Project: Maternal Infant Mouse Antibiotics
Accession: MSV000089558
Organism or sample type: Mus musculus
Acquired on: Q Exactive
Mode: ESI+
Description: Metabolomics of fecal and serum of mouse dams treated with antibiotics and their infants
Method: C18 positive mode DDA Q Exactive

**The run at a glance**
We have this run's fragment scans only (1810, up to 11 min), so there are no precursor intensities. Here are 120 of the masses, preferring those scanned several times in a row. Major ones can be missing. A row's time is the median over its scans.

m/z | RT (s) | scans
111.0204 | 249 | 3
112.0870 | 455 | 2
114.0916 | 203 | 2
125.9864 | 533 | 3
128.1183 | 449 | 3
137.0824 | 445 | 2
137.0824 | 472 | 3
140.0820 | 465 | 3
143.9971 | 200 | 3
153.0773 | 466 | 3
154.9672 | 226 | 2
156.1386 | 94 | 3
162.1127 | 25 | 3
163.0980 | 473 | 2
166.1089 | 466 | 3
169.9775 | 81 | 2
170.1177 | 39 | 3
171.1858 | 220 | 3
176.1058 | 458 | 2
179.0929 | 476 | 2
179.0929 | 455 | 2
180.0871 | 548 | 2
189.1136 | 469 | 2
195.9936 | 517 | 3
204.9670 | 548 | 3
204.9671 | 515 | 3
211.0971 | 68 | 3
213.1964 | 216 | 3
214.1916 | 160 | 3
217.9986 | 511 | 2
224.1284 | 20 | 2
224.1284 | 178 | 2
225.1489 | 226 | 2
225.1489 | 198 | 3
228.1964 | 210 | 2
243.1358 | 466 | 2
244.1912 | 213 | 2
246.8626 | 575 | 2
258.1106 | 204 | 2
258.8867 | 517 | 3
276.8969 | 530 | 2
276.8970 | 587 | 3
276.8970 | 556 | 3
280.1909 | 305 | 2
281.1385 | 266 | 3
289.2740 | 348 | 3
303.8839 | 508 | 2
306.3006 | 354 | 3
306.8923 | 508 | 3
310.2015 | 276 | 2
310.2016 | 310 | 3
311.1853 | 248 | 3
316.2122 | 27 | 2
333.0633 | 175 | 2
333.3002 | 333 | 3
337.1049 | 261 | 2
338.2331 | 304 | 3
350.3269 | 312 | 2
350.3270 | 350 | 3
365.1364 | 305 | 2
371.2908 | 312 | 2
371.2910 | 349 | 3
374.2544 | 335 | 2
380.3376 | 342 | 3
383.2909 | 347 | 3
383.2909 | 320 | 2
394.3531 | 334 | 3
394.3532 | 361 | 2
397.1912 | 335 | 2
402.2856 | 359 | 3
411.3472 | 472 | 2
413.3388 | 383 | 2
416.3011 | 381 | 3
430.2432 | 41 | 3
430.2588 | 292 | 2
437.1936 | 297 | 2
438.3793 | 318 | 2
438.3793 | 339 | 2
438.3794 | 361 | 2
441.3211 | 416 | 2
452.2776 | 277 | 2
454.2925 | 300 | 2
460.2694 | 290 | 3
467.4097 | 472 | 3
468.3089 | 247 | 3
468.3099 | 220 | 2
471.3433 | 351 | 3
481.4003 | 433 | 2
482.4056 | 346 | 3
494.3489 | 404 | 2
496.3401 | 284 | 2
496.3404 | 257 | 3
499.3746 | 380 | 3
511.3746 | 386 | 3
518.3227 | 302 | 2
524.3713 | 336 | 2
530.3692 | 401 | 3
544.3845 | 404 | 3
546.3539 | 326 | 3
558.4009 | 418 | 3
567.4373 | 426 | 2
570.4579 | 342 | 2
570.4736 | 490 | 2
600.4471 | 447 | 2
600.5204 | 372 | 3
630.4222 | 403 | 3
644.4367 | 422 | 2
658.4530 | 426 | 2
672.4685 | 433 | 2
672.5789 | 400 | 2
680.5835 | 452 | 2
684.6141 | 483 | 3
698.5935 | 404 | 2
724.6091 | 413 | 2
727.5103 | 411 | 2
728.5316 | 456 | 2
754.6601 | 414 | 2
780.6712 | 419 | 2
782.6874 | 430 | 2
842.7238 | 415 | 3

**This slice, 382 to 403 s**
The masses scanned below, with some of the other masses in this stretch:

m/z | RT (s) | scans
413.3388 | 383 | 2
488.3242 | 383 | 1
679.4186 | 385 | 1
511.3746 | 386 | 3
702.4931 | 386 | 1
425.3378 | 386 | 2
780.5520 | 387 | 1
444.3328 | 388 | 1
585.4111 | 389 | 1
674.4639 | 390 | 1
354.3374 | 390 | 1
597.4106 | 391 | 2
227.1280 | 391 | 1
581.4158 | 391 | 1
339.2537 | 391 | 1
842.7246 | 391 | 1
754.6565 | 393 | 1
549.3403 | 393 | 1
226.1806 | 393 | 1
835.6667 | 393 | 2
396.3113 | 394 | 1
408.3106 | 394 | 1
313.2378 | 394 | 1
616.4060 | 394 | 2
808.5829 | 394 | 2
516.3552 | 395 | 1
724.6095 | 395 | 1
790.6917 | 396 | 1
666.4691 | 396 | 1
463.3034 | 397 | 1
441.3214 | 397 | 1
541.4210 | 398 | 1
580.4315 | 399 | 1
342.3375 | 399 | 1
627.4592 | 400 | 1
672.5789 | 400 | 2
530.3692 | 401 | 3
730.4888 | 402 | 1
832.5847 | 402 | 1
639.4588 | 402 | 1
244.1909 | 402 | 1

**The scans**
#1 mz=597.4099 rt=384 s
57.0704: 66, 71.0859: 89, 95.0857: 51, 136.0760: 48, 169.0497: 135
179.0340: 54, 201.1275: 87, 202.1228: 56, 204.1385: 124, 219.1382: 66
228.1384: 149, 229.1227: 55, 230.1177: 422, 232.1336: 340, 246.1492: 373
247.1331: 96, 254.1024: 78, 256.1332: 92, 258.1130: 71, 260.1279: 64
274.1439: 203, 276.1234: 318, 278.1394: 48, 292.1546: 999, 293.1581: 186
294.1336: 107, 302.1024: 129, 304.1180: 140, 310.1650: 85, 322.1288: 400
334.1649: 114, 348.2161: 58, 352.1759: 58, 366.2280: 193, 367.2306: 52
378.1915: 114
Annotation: Small ions: 169.0497 C8H9O4+, 95.0857 C7H11+, 71.0859 C5H11+, 57.0704 C4H9+. Formula: undetermined. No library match.

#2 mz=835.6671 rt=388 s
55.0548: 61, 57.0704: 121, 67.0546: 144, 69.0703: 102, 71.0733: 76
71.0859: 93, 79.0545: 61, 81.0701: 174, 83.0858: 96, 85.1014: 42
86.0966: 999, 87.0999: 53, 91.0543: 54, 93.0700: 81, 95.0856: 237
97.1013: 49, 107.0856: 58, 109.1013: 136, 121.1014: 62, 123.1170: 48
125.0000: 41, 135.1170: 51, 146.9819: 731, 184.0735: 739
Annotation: Best ion formula, uncertain: C47H93N2NaO6P+.
Annotated peaks: 146.9819 = C2H5NaO4P+; 135.1170 = C10H15+; 123.1170 = C9H15+; 121.1014 = C9H13+; 109.1013 = C8H13+; 107.0856 = C8H11+; 97.1013 = C7H13+; 95.0856 = C7H11+; 93.0700 = C7H9+; 91.0543 = C7H7+; 86.0966 = C5H12N+; 85.1014 = C6H13+; 83.0858 = C6H11+; 81.0701 = C6H9+; 79.0545 = C6H7+; 71.0859 = C5H11+; 69.0703 = C5H9+; 67.0546 = C5H7+; 57.0704 = C4H9+; 55.0548 = C4H7+

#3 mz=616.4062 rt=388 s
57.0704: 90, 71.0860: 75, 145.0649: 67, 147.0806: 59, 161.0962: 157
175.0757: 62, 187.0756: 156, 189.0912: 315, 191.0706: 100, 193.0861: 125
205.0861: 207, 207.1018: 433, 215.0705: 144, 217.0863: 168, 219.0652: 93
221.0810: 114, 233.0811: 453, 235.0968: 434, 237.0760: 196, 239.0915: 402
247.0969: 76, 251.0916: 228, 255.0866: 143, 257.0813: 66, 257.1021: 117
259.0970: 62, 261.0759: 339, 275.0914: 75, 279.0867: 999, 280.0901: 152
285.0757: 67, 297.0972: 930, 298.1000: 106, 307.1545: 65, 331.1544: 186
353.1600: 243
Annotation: Small ions: 71.0860 C5H11+, 57.0704 C4H9+. Formula: undetermined. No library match.

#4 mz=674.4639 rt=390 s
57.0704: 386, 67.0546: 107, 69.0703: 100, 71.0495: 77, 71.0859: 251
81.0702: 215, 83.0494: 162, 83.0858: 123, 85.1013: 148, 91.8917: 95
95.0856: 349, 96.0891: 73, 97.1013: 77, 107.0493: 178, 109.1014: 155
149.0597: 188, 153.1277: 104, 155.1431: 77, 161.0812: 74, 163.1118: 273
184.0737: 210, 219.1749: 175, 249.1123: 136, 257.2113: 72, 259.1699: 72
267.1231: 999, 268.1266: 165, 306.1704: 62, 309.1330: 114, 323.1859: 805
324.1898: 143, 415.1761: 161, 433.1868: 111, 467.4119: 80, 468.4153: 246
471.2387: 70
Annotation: Tentatively CC(C)(C)c1cc(CCC(=O)OCC(CO)(CO)COC(=O)CCc2cc(C(C)(C)C)c(O)c(C(C)(C)C)c2)cc(C(C)(C)C)c1O (C39H60O8, [M+NH4]+). A better scan would help confirm this.
Possible structures for C39H60O8 [M+NH4]+ (probability): 0.64 CC(C)(C)c1cc(CCC(=O)OCC(CO)(CO)COC(=O)CCc2cc(C(C)(C)C)c(O)c(C(C)(C)C)c2)cc(C(C)(C)C)c1O; 0.36 other
Annotated peaks: 433.1868 = C23H29O8+; 323.1859 = C18H27O5+; 309.1330 = C16H21O6+; 306.1704 = C17H24NO4+; 267.1231 = C14H19O5+; 259.1699 = C17H23O2+; 257.2113 = C15H29O3+; 249.1123 = C14H17O4+; 219.1749 = C15H23O+; 163.1118 = C11H15O+; 161.0812 = C7H13O4+; 155.1431 = C10H19O+; 153.1277 = C10H17O+; 149.0597 = C9H9O2+; 109.1014 = C8H13+; 107.0493 = C7H7O+; 97.1013 = C7H13+; 95.0856 = C7H11+; 85.1013 = C6H13+; 83.0858 = C6H11+; 83.0494 = C5H7O+; 81.0702 = C6H9+; 71.0859 = C5H11+; 71.0495 = C4H7O+; 69.0703 = C5H9+; 67.0546 = C5H7+; 57.0704 = C4H9+

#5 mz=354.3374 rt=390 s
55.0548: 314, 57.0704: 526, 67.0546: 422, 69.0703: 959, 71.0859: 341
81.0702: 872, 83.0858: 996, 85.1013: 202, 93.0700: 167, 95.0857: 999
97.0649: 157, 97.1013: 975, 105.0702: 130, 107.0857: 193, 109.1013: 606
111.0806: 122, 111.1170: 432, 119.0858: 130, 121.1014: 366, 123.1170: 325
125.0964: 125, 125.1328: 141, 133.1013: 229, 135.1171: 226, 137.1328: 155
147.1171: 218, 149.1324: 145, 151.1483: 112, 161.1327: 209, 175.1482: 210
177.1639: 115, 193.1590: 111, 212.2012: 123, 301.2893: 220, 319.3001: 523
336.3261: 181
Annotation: Composition C22H44NO2+; not identified further.
Annotated peaks: 336.3261 = C22H42NO+ (H2O lost); 319.3001 = C22H39O+ (H2O + NH3 lost); 301.2893 = C22H37+ (2 H2O + NH3 lost); 212.2012 = C13H26NO+; 193.1590 = C13H21O+; 177.1639 = C13H21+; 175.1482 = C13H19+; 161.1327 = C12H17+; 151.1483 = C11H19+; 149.1324 = C11H17+; 147.1171 = C11H15+; 137.1328 = C10H17+; 135.1171 = C10H15+; 133.1013 = C10H13+; 125.1328 = C9H17+; 125.0964 = C8H13O+; 123.1170 = C9H15+; 121.1014 = C9H13+; 119.0858 = C9H11+; 111.1170 = C8H15+; 111.0806 = C7H11O+; 109.1013 = C8H13+; 107.0857 = C8H11+; 105.0702 = C8H9+; 97.1013 = C7H13+; 97.0649 = C6H9O+; 95.0857 = C7H11+; 93.0700 = C7H9+; 85.1013 = C6H13+; 83.0858 = C6H11+; 81.0702 = C6H9+; 71.0859 = C5H11+; 69.0703 = C5H9+; 67.0546 = C5H7+; 57.0704 = C4H9+; 55.0548 = C4H7+

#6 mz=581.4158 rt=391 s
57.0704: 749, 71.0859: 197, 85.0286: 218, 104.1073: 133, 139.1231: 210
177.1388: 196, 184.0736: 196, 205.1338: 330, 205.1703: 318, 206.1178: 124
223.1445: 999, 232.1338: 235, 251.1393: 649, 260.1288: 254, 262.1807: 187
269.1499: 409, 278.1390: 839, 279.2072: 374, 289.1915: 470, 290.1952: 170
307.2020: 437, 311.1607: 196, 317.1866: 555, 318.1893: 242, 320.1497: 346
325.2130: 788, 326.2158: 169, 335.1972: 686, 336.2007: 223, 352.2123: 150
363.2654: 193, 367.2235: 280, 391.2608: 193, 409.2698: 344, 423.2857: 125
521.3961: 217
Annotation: Small ions: 139.1231 C8H15N2+, 104.1073 C5H14NO+, 85.0286 C4H5O2+, 71.0859 C5H11+, 57.0704 C4H9+. Formula candidates: C32H57N2O7+ 0.27. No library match.

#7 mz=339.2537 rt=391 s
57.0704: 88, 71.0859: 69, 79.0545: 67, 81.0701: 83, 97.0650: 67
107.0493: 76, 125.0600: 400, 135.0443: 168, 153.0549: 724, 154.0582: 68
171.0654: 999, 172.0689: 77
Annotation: Likely formula C20H34O4 ([M+H]+, ion C20H35O4+).
Annotated peaks: 171.0654 = C8H11O4+; 153.0549 = C8H9O3+; 135.0443 = C8H7O2+; 125.0600 = C7H9O2+; 107.0493 = C7H7O+; 97.0650 = C6H9O+; 81.0701 = C6H9+; 79.0545 = C6H7+; 71.0859 = C5H11+; 57.0704 = C4H9+

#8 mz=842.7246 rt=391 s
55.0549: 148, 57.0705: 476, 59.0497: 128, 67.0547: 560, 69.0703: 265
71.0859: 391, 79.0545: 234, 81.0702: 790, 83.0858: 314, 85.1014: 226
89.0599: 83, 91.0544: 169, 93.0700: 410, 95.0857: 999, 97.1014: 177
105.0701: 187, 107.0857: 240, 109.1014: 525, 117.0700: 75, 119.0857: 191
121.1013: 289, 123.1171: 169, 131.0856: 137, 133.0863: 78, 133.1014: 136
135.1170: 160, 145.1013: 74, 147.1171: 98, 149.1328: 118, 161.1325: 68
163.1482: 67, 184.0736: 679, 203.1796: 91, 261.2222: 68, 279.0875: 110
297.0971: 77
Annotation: Small ions: 163.1482 C12H19+, 161.1325 C12H17+, 149.1328 C11H17+, 147.1171 C11H15+, 145.1013 C11H13+, 135.1170 C10H15+, 133.1014 C10H13+, 133.0863 C6H13O3+, 131.0856 C10H11+, 123.1171 C9H15+, 121.1013 C9H13+, 119.0857 C9H11+, 117.0700 C9H9+, 109.1014 C8H13+, 107.0857 C8H11+, 105.0701 C8H9+, 97.1014 C7H13+, 95.0857 C7H11+, 93.0700 C7H9+, 91.0544 C7H7+, 89.0599 C4H9O2+, 85.1014 C6H13+, 83.0858 C6H11+, 81.0702 C6H9+, 79.0545 C6H7+, 71.0859 C5H11+, 69.0703 C5H9+, 67.0547 C5H7+, 59.0497 C3H7O+, 57.0705 C4H9+. Commonly read as 91.0544 (benzyl or tropylium), though other structures fit. Formula: undetermined. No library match.

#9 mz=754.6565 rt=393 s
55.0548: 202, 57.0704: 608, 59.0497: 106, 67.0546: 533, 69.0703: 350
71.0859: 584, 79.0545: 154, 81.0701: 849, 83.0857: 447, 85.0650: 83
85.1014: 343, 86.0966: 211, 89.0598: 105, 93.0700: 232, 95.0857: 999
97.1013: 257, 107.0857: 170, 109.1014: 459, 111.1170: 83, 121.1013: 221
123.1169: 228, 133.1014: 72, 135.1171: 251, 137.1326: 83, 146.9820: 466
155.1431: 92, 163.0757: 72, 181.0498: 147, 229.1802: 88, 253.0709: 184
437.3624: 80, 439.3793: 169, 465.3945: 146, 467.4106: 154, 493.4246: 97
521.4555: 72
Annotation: Best ion formula, uncertain: C45H88NO7+.
Annotated peaks: 521.4555 = C33H61O4+; 493.4246 = C31H57O4+; 467.4106 = C29H55O4+; 465.3945 = C29H53O4+; 439.3793 = C27H51O4+; 437.3624 = C27H49O4+; 229.1802 = C13H25O3+; 181.0498 = C9H9O4+; 163.0757 = C10H11O2+; 155.1431 = C10H19O+; 137.1326 = C10H17+; 135.1171 = C10H15+; 133.1014 = C10H13+; 123.1169 = C9H15+; 121.1013 = C9H13+; 111.1170 = C8H15+; 109.1014 = C8H13+; 107.0857 = C8H11+; 97.1013 = C7H13+; 95.0857 = C7H11+; 93.0700 = C7H9+; 85.1014 = C6H13+; 85.0650 = C5H9O+; 83.0857 = C6H11+; 81.0701 = C6H9+; 79.0545 = C6H7+; 71.0859 = C5H11+; 69.0703 = C5H9+; 67.0546 = C5H7+; 59.0497 = C3H7O+; 57.0704 = C4H9+; 55.0548 = C4H7+

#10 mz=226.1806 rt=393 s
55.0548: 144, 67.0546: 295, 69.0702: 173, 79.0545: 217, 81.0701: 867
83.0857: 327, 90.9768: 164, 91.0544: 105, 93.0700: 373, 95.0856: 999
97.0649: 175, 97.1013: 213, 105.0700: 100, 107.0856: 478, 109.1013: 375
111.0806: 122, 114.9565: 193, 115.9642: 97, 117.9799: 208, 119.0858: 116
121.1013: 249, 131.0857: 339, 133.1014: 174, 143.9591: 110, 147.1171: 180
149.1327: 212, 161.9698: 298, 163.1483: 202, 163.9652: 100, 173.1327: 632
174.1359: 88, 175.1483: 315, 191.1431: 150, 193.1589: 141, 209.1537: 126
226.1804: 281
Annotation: Composition C13H24NO2+; not identified further.
Annotated peaks: 226.1804 = C13H24NO2+ precursor; 209.1537 = C13H21O2+ (NH3 lost); 191.1431 = C13H19O+ (H2O + NH3 lost); 173.1327 = C13H17+ (2 H2O + NH3 lost); 163.1483 = C12H19+ (CH5NO2 lost); 149.1327 = C11H17+ (C2H7NO2 lost); 147.1171 = C11H15+; 133.1014 = C10H13+; 131.0857 = C10H11+; 121.1013 = C9H13+; 119.0858 = C9H11+; 111.0806 = C7H11O+; 109.1013 = C8H13+; 107.0856 = C8H11+; 105.0700 = C8H9+; 97.1013 = C7H13+; 97.0649 = C6H9O+; 95.0856 = C7H11+; 93.0700 = C7H9+; 91.0544 = C7H7+; 83.0857 = C6H11+; 81.0701 = C6H9+; 79.0545 = C6H7+; 69.0702 = C5H9+; 67.0546 = C5H7+; 55.0548 = C4H7+

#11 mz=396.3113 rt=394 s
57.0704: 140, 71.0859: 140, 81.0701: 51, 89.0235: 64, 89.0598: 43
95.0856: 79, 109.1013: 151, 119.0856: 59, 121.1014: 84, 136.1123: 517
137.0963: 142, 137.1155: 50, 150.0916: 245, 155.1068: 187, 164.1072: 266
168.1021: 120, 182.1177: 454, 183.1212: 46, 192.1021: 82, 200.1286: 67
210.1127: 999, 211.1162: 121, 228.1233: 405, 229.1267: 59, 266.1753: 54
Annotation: Composition C23H42NO4+; not identified further. Likely class: Fatty Acyls.
Annotated peaks: 266.1753 = C15H24NO3+; 228.1233 = C11H18NO4+; 210.1127 = C11H16NO3+; 200.1286 = C10H18NO3+; 192.1021 = C11H14NO2+; 182.1177 = C10H16NO2+; 168.1021 = C9H14NO2+; 164.1072 = C10H14NO+; 155.1068 = C9H15O2+; 150.0916 = C9H12NO+; 137.0963 = C9H13O+; 136.1123 = C9H14N+; 121.1014 = C9H13+; 119.0856 = C9H11+; 109.1013 = C8H13+; 95.0856 = C7H11+; 89.0235 = C3H5O3+; 81.0701 = C6H9+; 71.0859 = C5H11+; 57.0704 = C4H9+

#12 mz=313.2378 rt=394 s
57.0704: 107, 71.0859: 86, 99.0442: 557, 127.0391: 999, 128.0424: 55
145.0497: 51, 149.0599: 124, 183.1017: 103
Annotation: Likely formula C18H32O4 ([M+H]+, ion C18H33O4+). Likely class: Fatty Acyls.
Annotated peaks: 183.1017 = C10H15O3+; 149.0599 = C9H9O2+; 145.0497 = C6H9O4+; 127.0391 = C6H7O3+; 99.0442 = C5H7O2+; 71.0859 = C5H11+; 57.0704 = C4H9+

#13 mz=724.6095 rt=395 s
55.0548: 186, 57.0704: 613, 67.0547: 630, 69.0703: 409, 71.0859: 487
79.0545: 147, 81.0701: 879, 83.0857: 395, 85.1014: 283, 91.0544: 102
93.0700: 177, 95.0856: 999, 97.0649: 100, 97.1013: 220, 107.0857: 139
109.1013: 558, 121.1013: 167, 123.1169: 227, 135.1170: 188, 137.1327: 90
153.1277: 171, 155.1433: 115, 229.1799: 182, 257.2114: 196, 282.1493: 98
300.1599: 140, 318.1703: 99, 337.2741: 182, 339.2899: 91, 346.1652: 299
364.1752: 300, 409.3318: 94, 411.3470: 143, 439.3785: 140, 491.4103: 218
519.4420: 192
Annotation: Best ion formula, uncertain: C43H82NO7+.
Annotated peaks: 519.4420 = C33H59O4+; 491.4103 = C31H55O4+; 439.3785 = C27H51O4+; 411.3470 = C25H47O4+; 409.3318 = C25H45O4+; 339.2899 = C21H39O3+; 337.2741 = C21H37O3+; 318.1703 = C18H24NO4+; 300.1599 = C18H22NO3+; 282.1493 = C18H20NO2+; 257.2114 = C15H29O3+; 229.1799 = C13H25O3+; 155.1433 = C10H19O+; 153.1277 = C10H17O+; 137.1327 = C10H17+; 135.1170 = C10H15+; 123.1169 = C9H15+; 121.1013 = C9H13+; 109.1013 = C8H13+; 107.0857 = C8H11+; 97.1013 = C7H13+; 97.0649 = C6H9O+; 95.0856 = C7H11+; 93.0700 = C7H9+; 91.0544 = C7H7+; 85.1014 = C6H13+; 83.0857 = C6H11+; 81.0701 = C6H9+; 79.0545 = C6H7+; 71.0859 = C5H11+; 69.0703 = C5H9+; 67.0547 = C5H7+; 57.0704 = C4H9+; 55.0548 = C4H7+

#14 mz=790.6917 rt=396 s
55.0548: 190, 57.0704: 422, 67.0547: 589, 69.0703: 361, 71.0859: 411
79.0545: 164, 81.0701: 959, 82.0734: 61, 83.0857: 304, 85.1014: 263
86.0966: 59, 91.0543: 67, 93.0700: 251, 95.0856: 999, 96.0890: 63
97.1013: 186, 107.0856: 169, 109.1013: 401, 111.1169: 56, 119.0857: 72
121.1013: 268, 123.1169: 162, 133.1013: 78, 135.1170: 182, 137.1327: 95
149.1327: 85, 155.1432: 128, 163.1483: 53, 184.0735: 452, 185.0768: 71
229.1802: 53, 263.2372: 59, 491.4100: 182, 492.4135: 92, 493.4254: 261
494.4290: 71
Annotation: Formula only (level 4): ion C49H92NO6+; adduct uncertain.
Annotated peaks: 493.4254 = C31H57O4+; 491.4100 = C31H55O4+; 263.2372 = C18H31O+; 229.1802 = C13H25O3+; 163.1483 = C12H19+; 155.1432 = C10H19O+; 149.1327 = C11H17+; 137.1327 = C10H17+; 135.1170 = C10H15+; 133.1013 = C10H13+; 123.1169 = C9H15+; 121.1013 = C9H13+; 119.0857 = C9H11+; 111.1169 = C8H15+; 109.1013 = C8H13+; 107.0856 = C8H11+; 97.1013 = C7H13+; 95.0856 = C7H11+; 93.0700 = C7H9+; 91.0543 = C7H7+; 86.0966 = C5H12N+; 85.1014 = C6H13+; 83.0857 = C6H11+; 81.0701 = C6H9+; 79.0545 = C6H7+; 71.0859 = C5H11+; 69.0703 = C5H9+; 67.0547 = C5H7+; 57.0704 = C4H9+; 55.0548 = C4H7+

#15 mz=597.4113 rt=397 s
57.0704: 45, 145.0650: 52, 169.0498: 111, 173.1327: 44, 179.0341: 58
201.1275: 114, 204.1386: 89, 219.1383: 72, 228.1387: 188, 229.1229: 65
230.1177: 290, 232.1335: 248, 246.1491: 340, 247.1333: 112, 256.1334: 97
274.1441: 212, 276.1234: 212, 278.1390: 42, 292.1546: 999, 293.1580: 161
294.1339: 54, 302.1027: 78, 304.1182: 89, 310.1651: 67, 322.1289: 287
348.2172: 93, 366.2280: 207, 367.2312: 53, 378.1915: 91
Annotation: Formula candidates: C32H57N2O8+ 0.79. If C32H57N2O8+: peaks explained: 366.2280 C20H32NO5+, 348.2172 C20H30NO4+, 322.1289 C16H20NO6+, 310.1651 C16H24NO5+, 304.1182 C16H18NO5+, 302.1027 C16H16NO5+, 294.1339 C15H20NO5+, 292.1546 C16H22NO4+, 278.1390 C15H20NO4+, 276.1234 C15H18NO4+, 274.1441 C16H20NO3+, 256.1334 C16H18NO2+, 247.1333 C15H19O3+, 246.1491 C15H20NO2+, 232.1335 C14H18NO2+, 230.1177 C14H16NO2+, 229.1229 C15H17O2+, 228.1387 C15H18NO+, 219.1383 C14H19O2+, 204.1386 C13H18NO+, 201.1275 C14H17O+, 179.0341 C9H7O4+, 173.1327 C13H17+, 169.0498 C8H9O4+, 145.0650 C10H9O+, 57.0704 C4H9+. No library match.

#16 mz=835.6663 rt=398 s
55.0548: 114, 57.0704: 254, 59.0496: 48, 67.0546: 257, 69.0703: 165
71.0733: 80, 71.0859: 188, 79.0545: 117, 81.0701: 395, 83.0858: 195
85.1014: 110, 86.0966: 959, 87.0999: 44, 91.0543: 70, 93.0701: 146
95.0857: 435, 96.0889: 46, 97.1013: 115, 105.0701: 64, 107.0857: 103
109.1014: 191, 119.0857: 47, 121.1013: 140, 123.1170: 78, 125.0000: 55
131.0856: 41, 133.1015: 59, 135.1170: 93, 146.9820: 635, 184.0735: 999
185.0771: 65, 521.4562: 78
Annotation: Best ion formula, uncertain: C47H93N2NaO6P+.
Annotated peaks: 146.9820 = C2H5NaO4P+; 135.1170 = C10H15+; 133.1015 = C10H13+; 131.0856 = C10H11+; 123.1170 = C9H15+; 121.1013 = C9H13+; 119.0857 = C9H11+; 109.1014 = C8H13+; 107.0857 = C8H11+; 105.0701 = C8H9+; 97.1013 = C7H13+; 95.0857 = C7H11+; 93.0701 = C7H9+; 91.0543 = C7H7+; 86.0966 = C5H12N+; 85.1014 = C6H13+; 83.0858 = C6H11+; 81.0701 = C6H9+; 79.0545 = C6H7+; 71.0859 = C5H11+; 69.0703 = C5H9+; 67.0546 = C5H7+; 59.0496 = C3H7O+; 57.0704 = C4H9+; 55.0548 = C4H7+

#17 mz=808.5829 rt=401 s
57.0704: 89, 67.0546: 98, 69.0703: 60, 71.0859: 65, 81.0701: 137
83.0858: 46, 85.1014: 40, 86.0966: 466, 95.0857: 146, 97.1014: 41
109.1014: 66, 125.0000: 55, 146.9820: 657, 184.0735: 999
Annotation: Best ion formula, uncertain: C44H84NNaO8P+. Likely class: Glycerophospholipids.
Annotated peaks: 146.9820 = C2H5NaO4P+; 109.1014 = C8H13+; 97.1014 = C7H13+; 95.0857 = C7H11+; 86.0966 = C5H12N+; 85.1014 = C6H13+; 83.0858 = C6H11+; 81.0701 = C6H9+; 71.0859 = C5H11+; 69.0703 = C5H9+; 67.0546 = C5H7+; 57.0704 = C4H9+

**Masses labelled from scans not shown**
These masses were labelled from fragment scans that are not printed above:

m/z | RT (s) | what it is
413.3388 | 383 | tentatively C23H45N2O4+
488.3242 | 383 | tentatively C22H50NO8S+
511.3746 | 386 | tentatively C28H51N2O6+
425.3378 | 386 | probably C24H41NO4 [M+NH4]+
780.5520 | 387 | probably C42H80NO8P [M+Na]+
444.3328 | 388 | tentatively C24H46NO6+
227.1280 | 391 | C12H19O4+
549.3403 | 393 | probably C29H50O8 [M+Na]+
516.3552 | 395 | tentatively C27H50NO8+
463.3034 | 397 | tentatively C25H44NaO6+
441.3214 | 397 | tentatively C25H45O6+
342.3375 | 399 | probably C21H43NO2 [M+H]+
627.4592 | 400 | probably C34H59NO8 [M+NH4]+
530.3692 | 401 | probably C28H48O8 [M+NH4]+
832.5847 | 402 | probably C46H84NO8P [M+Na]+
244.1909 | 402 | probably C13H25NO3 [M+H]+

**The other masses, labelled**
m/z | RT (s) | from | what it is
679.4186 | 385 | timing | probably [M+Na]+ of the molecule that gives 674.4639 (C39H60O8), usually a lab contaminant
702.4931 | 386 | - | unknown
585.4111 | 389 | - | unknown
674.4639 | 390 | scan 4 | tentatively CC(C)(C)c1cc(CCC(=O)OCC(CO)(CO)COC(=O)CCc2cc(C(C)(C)C)c(O)c(C(C)(C)C)c2)cc(C(C)(C)C)c1O, C39H60O8 [M+NH4]+, usually a lab contaminant
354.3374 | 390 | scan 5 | C22H44NO2+
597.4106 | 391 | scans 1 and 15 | unknown
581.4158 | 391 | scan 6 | unknown
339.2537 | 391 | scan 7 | probably C20H34O4 [M+H]+
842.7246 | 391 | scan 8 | unknown
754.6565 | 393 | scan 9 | tentatively C45H88NO7+
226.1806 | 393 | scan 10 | C13H24NO2+
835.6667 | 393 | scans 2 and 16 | tentatively C47H93N2NaO6P+
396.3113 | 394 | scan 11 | C23H42NO4+
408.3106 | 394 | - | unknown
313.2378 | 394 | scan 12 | probably C18H32O4 [M+H]+
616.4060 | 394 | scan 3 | unknown
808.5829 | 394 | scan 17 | tentatively C44H84NNaO8P+
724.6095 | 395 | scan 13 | tentatively C43H82NO7+
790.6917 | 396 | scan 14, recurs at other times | C49H92NO6+ (perhaps background, or a peak's tail)
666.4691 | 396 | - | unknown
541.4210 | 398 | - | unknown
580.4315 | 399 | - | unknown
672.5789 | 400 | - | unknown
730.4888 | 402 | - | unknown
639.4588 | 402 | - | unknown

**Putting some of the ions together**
- At 390 s, 2 masses probably come from one molecule, tentatively CC(C)(C)c1cc(CCC(=O)OCC(CO)(CO)COC(=O)CCc2cc(C(C)(C)C)c(O)c(C(C)(C)C)c2)cc(C(C)(C)C)c1O (C39H60O8), usually a lab contaminant: 674.4639 [M+NH4]+ and 679.4186 [M+Na]+.